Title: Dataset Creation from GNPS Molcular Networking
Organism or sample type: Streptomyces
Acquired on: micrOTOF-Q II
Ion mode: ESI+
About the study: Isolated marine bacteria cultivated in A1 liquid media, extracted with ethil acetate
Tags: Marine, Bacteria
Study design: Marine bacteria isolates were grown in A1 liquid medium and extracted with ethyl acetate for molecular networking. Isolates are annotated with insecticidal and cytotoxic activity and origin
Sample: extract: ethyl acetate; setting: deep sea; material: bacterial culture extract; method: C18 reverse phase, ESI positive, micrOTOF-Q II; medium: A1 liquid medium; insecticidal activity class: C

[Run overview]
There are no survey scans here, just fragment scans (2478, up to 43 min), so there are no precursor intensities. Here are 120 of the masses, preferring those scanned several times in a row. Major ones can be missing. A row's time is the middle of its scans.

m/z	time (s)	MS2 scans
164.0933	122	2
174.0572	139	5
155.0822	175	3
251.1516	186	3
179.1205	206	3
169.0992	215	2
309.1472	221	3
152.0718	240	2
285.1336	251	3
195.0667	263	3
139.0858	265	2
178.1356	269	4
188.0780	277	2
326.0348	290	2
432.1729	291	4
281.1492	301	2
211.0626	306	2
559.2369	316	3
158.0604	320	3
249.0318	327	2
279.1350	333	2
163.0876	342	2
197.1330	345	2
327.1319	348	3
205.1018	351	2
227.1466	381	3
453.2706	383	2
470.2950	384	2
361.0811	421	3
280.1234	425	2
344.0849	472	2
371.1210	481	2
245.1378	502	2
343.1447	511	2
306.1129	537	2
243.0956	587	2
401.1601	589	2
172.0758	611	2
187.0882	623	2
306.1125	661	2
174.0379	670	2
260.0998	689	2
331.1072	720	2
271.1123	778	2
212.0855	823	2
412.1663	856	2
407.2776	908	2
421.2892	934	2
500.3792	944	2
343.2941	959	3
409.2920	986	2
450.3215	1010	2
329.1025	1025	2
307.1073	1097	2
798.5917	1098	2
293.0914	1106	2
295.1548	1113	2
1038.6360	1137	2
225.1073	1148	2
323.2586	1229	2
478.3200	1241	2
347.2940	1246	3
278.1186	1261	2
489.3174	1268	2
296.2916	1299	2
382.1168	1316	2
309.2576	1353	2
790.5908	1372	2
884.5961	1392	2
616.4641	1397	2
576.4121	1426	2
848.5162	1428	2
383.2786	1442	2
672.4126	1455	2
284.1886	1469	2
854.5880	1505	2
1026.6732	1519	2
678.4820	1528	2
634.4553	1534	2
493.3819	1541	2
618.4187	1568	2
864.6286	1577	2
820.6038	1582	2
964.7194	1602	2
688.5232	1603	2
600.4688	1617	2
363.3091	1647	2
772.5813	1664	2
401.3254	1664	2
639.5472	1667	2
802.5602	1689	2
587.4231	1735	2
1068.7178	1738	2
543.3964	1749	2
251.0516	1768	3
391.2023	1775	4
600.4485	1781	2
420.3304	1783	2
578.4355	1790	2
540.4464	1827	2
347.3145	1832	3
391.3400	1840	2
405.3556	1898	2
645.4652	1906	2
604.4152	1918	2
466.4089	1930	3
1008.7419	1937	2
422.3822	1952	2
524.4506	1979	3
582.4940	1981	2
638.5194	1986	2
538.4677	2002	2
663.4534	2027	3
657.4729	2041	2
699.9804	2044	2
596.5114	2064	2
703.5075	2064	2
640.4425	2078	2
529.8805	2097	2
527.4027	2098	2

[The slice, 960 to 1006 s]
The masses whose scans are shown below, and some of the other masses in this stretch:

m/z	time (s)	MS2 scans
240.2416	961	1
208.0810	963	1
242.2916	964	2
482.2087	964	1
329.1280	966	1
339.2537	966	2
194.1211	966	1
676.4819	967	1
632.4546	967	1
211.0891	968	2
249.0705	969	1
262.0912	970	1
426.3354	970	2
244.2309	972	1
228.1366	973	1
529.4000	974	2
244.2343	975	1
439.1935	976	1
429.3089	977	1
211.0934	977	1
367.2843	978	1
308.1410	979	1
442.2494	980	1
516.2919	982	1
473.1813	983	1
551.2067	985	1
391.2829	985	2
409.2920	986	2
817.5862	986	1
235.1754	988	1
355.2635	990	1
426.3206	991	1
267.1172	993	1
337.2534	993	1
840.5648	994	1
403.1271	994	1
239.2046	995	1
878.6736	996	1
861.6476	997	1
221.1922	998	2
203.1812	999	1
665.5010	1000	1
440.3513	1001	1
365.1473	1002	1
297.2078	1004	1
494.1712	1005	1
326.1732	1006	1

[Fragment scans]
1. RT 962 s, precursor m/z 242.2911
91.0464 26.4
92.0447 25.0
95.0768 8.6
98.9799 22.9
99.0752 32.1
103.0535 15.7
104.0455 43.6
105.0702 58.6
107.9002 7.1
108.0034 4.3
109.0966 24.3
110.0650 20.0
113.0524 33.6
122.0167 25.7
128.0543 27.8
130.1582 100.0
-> Unknown.

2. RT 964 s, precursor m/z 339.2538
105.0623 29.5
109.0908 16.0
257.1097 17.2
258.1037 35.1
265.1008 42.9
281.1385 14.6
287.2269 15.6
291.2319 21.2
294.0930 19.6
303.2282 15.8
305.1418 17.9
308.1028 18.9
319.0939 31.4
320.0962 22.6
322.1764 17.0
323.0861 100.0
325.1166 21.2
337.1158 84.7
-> Best ion formula, uncertain: C20H35O4+. A better scan would help confirm this. Much of the strong signal is not assigned to this ion.

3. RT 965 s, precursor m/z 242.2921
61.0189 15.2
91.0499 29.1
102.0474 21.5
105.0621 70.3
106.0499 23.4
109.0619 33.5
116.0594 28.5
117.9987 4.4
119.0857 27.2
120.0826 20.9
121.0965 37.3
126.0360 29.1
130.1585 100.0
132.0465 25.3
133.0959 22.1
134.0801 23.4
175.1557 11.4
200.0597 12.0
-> Unassigned.

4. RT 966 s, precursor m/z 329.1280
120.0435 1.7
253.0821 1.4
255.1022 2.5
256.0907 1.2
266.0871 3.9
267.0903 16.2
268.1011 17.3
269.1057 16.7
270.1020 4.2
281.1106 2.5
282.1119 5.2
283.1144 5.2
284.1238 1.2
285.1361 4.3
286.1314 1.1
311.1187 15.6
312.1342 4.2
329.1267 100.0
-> Best ion formula, uncertain: C21H17N2O2+. Estimated probability 0.60.
Possible structures for C21H16N2O2 [M+H]+ (probability): Cc1cc(-c2c[nH]c3ncc(-c4ccccc4)cc23)ccc1C(=O)O: 9%; 2-[3-(acridin-9-ylamino)phenyl]acetic acid, O=C(O)Cc1cccc(Nc2c3ccccc3nc3ccccc23)c1: 7%; 2-[4-(acridin-9-ylamino)phenyl]acetic acid, O=C(O)Cc1ccc(Nc2c3ccccc3nc3ccccc23)cc1: 6%; other: 78%
Fragment ions: 120.0435 C7H6NO+; 255.1022 C19H13N+•; 267.0903 C19H11N2+ (loss of C2H6O2); 269.1057 C19H13N2+ (loss of C2H4O2); 270.1020 C20H14O+•; 282.1119 C20H14N2+•; 285.1361 C20H17N2+ (loss of CO2); 311.1187 C21H15N2O+ (loss of H2O); 329.1267 C21H17N2O2+ (precursor)

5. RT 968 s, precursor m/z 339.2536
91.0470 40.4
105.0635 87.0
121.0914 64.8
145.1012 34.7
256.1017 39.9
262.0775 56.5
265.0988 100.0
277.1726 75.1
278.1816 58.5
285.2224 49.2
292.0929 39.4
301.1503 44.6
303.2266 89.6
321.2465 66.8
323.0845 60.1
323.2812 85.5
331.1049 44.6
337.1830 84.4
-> Neutral losses: 3 H2O to 285.2224.

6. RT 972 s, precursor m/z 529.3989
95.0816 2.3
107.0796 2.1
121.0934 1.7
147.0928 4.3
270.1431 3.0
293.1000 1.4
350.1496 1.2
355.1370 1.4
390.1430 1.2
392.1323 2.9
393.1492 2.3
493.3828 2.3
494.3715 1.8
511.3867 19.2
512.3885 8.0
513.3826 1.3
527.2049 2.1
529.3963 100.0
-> Best ion formula, uncertain: C32H53N2O4+.

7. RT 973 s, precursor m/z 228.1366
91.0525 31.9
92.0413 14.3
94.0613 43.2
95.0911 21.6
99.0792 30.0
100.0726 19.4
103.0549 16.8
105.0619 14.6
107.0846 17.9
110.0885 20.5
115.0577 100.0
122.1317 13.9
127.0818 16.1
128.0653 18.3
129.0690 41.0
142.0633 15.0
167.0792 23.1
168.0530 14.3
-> By mass alone: 129.0690 C10H9+, 107.0846 C8H11+, 103.0549 C8H7+.

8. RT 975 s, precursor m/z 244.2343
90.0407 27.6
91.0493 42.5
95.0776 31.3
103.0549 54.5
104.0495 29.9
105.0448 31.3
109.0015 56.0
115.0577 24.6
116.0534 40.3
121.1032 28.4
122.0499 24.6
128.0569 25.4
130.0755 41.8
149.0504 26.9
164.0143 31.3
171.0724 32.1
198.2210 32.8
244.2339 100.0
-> Unassigned.

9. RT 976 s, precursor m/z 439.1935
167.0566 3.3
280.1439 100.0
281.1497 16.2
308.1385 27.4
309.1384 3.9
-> Likely formula C23H26N4O5 ([M+H]+, ion C23H27N4O5+). Estimated probability 0.93. Likely class: Carboxylic acids and derivatives.
Fragment ions: 280.1439 C17H18N3O+ (loss of C6H9NO4); 308.1385 C18H18N3O2+ (loss of C5H9NO3)

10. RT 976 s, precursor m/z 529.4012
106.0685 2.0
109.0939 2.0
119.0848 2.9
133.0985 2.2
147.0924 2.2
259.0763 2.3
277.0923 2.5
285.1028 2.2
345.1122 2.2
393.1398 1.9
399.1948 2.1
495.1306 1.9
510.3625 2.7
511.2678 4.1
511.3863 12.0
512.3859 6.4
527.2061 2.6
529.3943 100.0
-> Best ion formula, uncertain: C32H53N2O4+.

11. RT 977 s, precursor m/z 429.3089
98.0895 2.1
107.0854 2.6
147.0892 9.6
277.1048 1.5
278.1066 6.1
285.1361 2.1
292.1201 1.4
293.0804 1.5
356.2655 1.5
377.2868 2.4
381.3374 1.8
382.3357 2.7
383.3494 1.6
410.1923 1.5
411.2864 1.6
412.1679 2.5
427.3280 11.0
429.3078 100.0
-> By mass alone: 107.0854 C8H11+.

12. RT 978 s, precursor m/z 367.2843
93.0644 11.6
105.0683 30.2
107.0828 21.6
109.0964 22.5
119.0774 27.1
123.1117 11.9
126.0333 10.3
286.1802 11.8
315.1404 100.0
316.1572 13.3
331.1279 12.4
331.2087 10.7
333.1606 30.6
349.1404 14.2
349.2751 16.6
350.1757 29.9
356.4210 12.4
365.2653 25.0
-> Best ion formula, uncertain: C22H39O4+. Much of the strong signal is not assigned to this ion.

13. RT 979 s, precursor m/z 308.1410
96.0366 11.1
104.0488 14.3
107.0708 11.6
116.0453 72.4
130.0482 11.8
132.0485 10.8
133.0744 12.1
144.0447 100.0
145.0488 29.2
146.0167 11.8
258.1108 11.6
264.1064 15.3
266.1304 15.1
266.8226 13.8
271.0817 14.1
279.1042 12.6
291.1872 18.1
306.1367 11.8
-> Neutral losses: C2H2O to 266.1304. By mass alone: 104.0488 C7H6N+.

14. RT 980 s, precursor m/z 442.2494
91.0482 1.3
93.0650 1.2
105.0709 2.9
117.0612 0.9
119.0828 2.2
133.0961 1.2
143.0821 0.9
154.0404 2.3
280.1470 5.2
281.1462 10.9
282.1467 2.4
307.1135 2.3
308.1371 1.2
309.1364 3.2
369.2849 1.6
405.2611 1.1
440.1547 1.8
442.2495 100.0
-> By mass alone: 133.0961 C5H13N2O2+.

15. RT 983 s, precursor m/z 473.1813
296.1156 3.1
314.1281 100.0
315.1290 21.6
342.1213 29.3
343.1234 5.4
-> Likely formula C26H24N4O5 ([M+H]+, ion C26H25N4O5+). Estimated probability 0.96. Likely class: Carboxylic acids and derivatives.
Fragment ions: 314.1281 C20H16N3O+ (loss of C6H9NO4); 342.1213 C21H16N3O2+ (loss of C5H9NO3)

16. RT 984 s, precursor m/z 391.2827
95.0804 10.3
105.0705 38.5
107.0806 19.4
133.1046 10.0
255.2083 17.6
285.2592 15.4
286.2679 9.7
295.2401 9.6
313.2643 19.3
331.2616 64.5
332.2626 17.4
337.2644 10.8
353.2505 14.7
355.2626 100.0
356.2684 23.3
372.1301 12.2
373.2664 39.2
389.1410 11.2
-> Best ion formula, uncertain: C24H39O4+. Estimated probability 0.90.
Fragment ions: 105.0705 C8H9+; 255.2083 C19H27+ (loss of C5H12O4); 295.2401 C22H31+; 331.2616 C22H35O2+ (loss of C2H4O2); 355.2626 C24H35O2+ (loss of 2 H2O)

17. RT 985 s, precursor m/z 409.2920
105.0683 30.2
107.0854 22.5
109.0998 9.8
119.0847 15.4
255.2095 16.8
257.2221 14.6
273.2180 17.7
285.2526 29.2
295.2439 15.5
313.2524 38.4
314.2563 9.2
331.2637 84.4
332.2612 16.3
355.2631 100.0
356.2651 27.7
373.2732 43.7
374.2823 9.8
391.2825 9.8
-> Best ion formula, uncertain: C24H41O5+. This ion alone may not settle the call. Estimated probability 0.77.
Fragment ions: 105.0683 C8H9+; 107.0854 C8H11+; 109.0998 C8H13+; 119.0847 C9H11+; 273.2180 C19H29O+ (loss of C5H12O4); 313.2524 C22H33O+; 331.2637 C22H35O2+ (loss of C2H6O3); 355.2631 C24H35O2+ (loss of 3 H2O); 373.2732 C24H37O3+ (loss of 2 H2O); 391.2825 C24H39O4+ (loss of H2O)

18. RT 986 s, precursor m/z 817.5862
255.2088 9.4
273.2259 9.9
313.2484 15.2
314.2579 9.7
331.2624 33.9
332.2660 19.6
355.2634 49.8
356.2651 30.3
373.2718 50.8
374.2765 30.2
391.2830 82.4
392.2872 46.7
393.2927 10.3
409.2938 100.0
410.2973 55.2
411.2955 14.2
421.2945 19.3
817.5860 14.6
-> Best ion formula, uncertain: C48H81O10+. Estimated probability 0.51.
Fragment ions: 255.2088 C19H27+; 331.2624 C22H35O2+; 355.2634 C24H35O2+; 373.2718 C24H37O3+; 391.2830 C24H39O4+; 409.2938 C24H41O5+; 410.2973 C31H38+•; 421.2945 C25H41O5+; 817.5860 C48H81O10+ (precursor)

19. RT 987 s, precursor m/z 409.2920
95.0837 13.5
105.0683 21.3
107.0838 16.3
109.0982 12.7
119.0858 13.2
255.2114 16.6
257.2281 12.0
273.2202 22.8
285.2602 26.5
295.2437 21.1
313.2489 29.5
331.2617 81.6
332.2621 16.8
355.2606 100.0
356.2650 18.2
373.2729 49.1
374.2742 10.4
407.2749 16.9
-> Best ion formula, uncertain: C24H41O5+. This ion alone may not settle the call. Estimated probability 0.84.
Fragment ions: 105.0683 C8H9+; 119.0858 C9H11+; 273.2202 C19H29O+ (loss of C5H12O4); 313.2489 C22H33O+; 331.2617 C22H35O2+ (loss of C2H6O3); 355.2606 C24H35O2+ (loss of 3 H2O); 373.2729 C24H37O3+ (loss of 2 H2O)

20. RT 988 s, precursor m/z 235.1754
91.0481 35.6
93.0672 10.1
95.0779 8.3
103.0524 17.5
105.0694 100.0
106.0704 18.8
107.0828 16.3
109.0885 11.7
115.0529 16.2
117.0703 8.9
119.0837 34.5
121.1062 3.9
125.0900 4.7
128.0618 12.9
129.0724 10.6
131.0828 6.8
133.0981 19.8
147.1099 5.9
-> Not annotated.

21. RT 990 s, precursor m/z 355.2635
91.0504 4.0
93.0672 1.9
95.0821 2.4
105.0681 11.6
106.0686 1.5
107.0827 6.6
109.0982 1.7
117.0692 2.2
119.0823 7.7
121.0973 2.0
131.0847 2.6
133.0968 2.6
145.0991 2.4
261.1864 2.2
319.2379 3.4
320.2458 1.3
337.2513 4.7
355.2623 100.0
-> Best ion formula, uncertain: C24H35O2+. This ion alone may not settle the call.

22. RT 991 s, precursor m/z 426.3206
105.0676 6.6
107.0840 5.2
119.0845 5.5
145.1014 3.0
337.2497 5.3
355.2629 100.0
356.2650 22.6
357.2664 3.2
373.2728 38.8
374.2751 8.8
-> Level 2: cholic acid | C24H40O5 | [M+NH4]+ | CC(CCC(=O)O)C1CCC2C3C(O)CC4CC(O)CCC4(C)C3CC(O)C12C. Compound class: Steroids and steroid derivatives.
Fragment ions: 107.0840 C8H11+; 119.0845 C9H11+; 145.1014 C11H13+; 337.2497 C24H33O+; 355.2629 C24H35O2+; 373.2728 C24H37O3+ (loss of 2 H2O + NH3)

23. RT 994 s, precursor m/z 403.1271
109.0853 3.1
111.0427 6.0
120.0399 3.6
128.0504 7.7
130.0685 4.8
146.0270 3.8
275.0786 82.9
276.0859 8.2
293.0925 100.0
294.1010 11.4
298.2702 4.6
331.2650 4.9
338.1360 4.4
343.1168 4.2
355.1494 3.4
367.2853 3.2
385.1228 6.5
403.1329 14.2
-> Candidate ion formulas, none certain: C16H24N2O8P+ 0.11.

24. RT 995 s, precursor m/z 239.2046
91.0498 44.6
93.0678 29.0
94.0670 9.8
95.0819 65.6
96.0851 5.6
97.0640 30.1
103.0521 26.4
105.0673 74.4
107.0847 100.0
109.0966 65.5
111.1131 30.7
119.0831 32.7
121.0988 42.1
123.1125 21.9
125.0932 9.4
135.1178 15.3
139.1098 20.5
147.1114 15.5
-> Unknown.

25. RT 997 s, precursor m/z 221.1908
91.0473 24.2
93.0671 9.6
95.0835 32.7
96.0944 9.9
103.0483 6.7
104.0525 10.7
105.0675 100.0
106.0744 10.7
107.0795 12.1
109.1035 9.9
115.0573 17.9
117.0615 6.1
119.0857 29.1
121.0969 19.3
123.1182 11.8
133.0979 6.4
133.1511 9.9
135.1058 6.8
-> Best ion formula, uncertain: C15H25O+. Much of the strong signal is not assigned to this ion.

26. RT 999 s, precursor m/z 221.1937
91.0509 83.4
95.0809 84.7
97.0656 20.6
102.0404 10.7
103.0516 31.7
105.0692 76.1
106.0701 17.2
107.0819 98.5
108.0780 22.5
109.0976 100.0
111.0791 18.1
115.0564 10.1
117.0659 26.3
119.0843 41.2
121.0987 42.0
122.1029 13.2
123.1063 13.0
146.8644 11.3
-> Not annotated.

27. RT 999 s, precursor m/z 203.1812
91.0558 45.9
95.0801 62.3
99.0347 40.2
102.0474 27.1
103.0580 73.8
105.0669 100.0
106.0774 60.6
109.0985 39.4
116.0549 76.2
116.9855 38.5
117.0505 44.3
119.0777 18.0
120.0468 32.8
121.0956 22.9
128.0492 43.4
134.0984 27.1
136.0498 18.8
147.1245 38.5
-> Unassigned.

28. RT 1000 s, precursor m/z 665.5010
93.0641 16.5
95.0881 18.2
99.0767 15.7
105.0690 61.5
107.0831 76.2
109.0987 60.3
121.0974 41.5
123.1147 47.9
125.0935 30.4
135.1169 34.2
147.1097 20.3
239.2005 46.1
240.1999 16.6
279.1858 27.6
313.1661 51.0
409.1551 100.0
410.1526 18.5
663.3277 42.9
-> By mass alone: 135.1169 C10H15+, 105.0690 C8H9+.

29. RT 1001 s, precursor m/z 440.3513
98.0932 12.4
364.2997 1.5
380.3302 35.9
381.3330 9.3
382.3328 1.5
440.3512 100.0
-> Likely formula C29H45NO2 ([M+H]+, ion C29H46NO2+). Estimated probability 0.98.
Possible structures for C29H45NO2 [M+H]+ (probability): CC(=O)OC1CCC2(C)C(=CCC3C2CCC2(C)C3CC3C2C(C)C2CCC(C)CN23)C1: 10%; CC(=O)OC1CC2C3CC=C4CC=CCC4(C)C3CCC2(C)C1C(C)C1CCC(C)CN1 (in silico): 3%; other: 87%
Fragment ions: 364.2997 C26H38N+ (loss of C3H8O2); 380.3302 C27H42N+ (loss of C2H4O2); 440.3512 C29H46NO2+ (precursor)

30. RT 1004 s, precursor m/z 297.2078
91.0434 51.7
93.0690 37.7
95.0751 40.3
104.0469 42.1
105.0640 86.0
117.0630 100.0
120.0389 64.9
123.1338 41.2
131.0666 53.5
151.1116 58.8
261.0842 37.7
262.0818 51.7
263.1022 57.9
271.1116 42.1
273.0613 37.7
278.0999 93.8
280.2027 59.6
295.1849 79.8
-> By mass alone: 151.1116 C10H15O+, 93.0690 C7H9+.

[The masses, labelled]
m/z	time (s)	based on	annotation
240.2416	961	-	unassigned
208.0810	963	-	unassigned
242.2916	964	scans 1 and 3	unassigned
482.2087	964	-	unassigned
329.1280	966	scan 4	tentatively C21H17N2O2+
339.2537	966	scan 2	tentatively C20H35O4+ (the spectrum may be mixed)
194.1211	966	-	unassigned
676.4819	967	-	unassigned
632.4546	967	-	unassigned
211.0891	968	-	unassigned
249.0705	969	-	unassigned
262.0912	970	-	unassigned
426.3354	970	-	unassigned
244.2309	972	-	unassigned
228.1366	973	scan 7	unassigned
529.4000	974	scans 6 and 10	tentatively C32H53N2O4+
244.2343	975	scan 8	unassigned
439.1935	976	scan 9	probably C23H26N4O5 [M+H]+
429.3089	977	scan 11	unassigned
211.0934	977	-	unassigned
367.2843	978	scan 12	tentatively C22H39O4+ (the spectrum may be mixed)
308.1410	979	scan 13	unassigned
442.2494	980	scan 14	unassigned
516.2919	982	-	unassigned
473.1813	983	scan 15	probably C26H24N4O5 [M+H]+
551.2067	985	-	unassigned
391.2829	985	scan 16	tentatively C24H39O4+
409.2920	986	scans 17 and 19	tentatively C24H41O5+
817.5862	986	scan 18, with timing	probably [2M+H]+ of the molecule that gives 426.3206 (putatively cholic acid)
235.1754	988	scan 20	unassigned
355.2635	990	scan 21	tentatively C24H35O2+
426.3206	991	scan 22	putatively cholic acid, C24H40O5 [M+NH4]+
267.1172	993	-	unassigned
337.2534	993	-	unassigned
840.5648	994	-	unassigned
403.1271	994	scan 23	unassigned
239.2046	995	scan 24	unassigned
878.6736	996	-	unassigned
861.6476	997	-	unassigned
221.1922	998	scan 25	tentatively C15H25O+ (the spectrum may be mixed)
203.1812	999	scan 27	unassigned
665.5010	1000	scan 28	unassigned
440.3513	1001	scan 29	probably C29H45NO2 [M+H]+
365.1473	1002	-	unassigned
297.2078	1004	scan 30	unassigned
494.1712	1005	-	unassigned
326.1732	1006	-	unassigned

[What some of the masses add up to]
- At 991 s, 2 masses probably come from one molecule, putatively cholic acid (C24H40O5): 426.3206 [M+NH4]+ and 817.5862 [2M+H]+.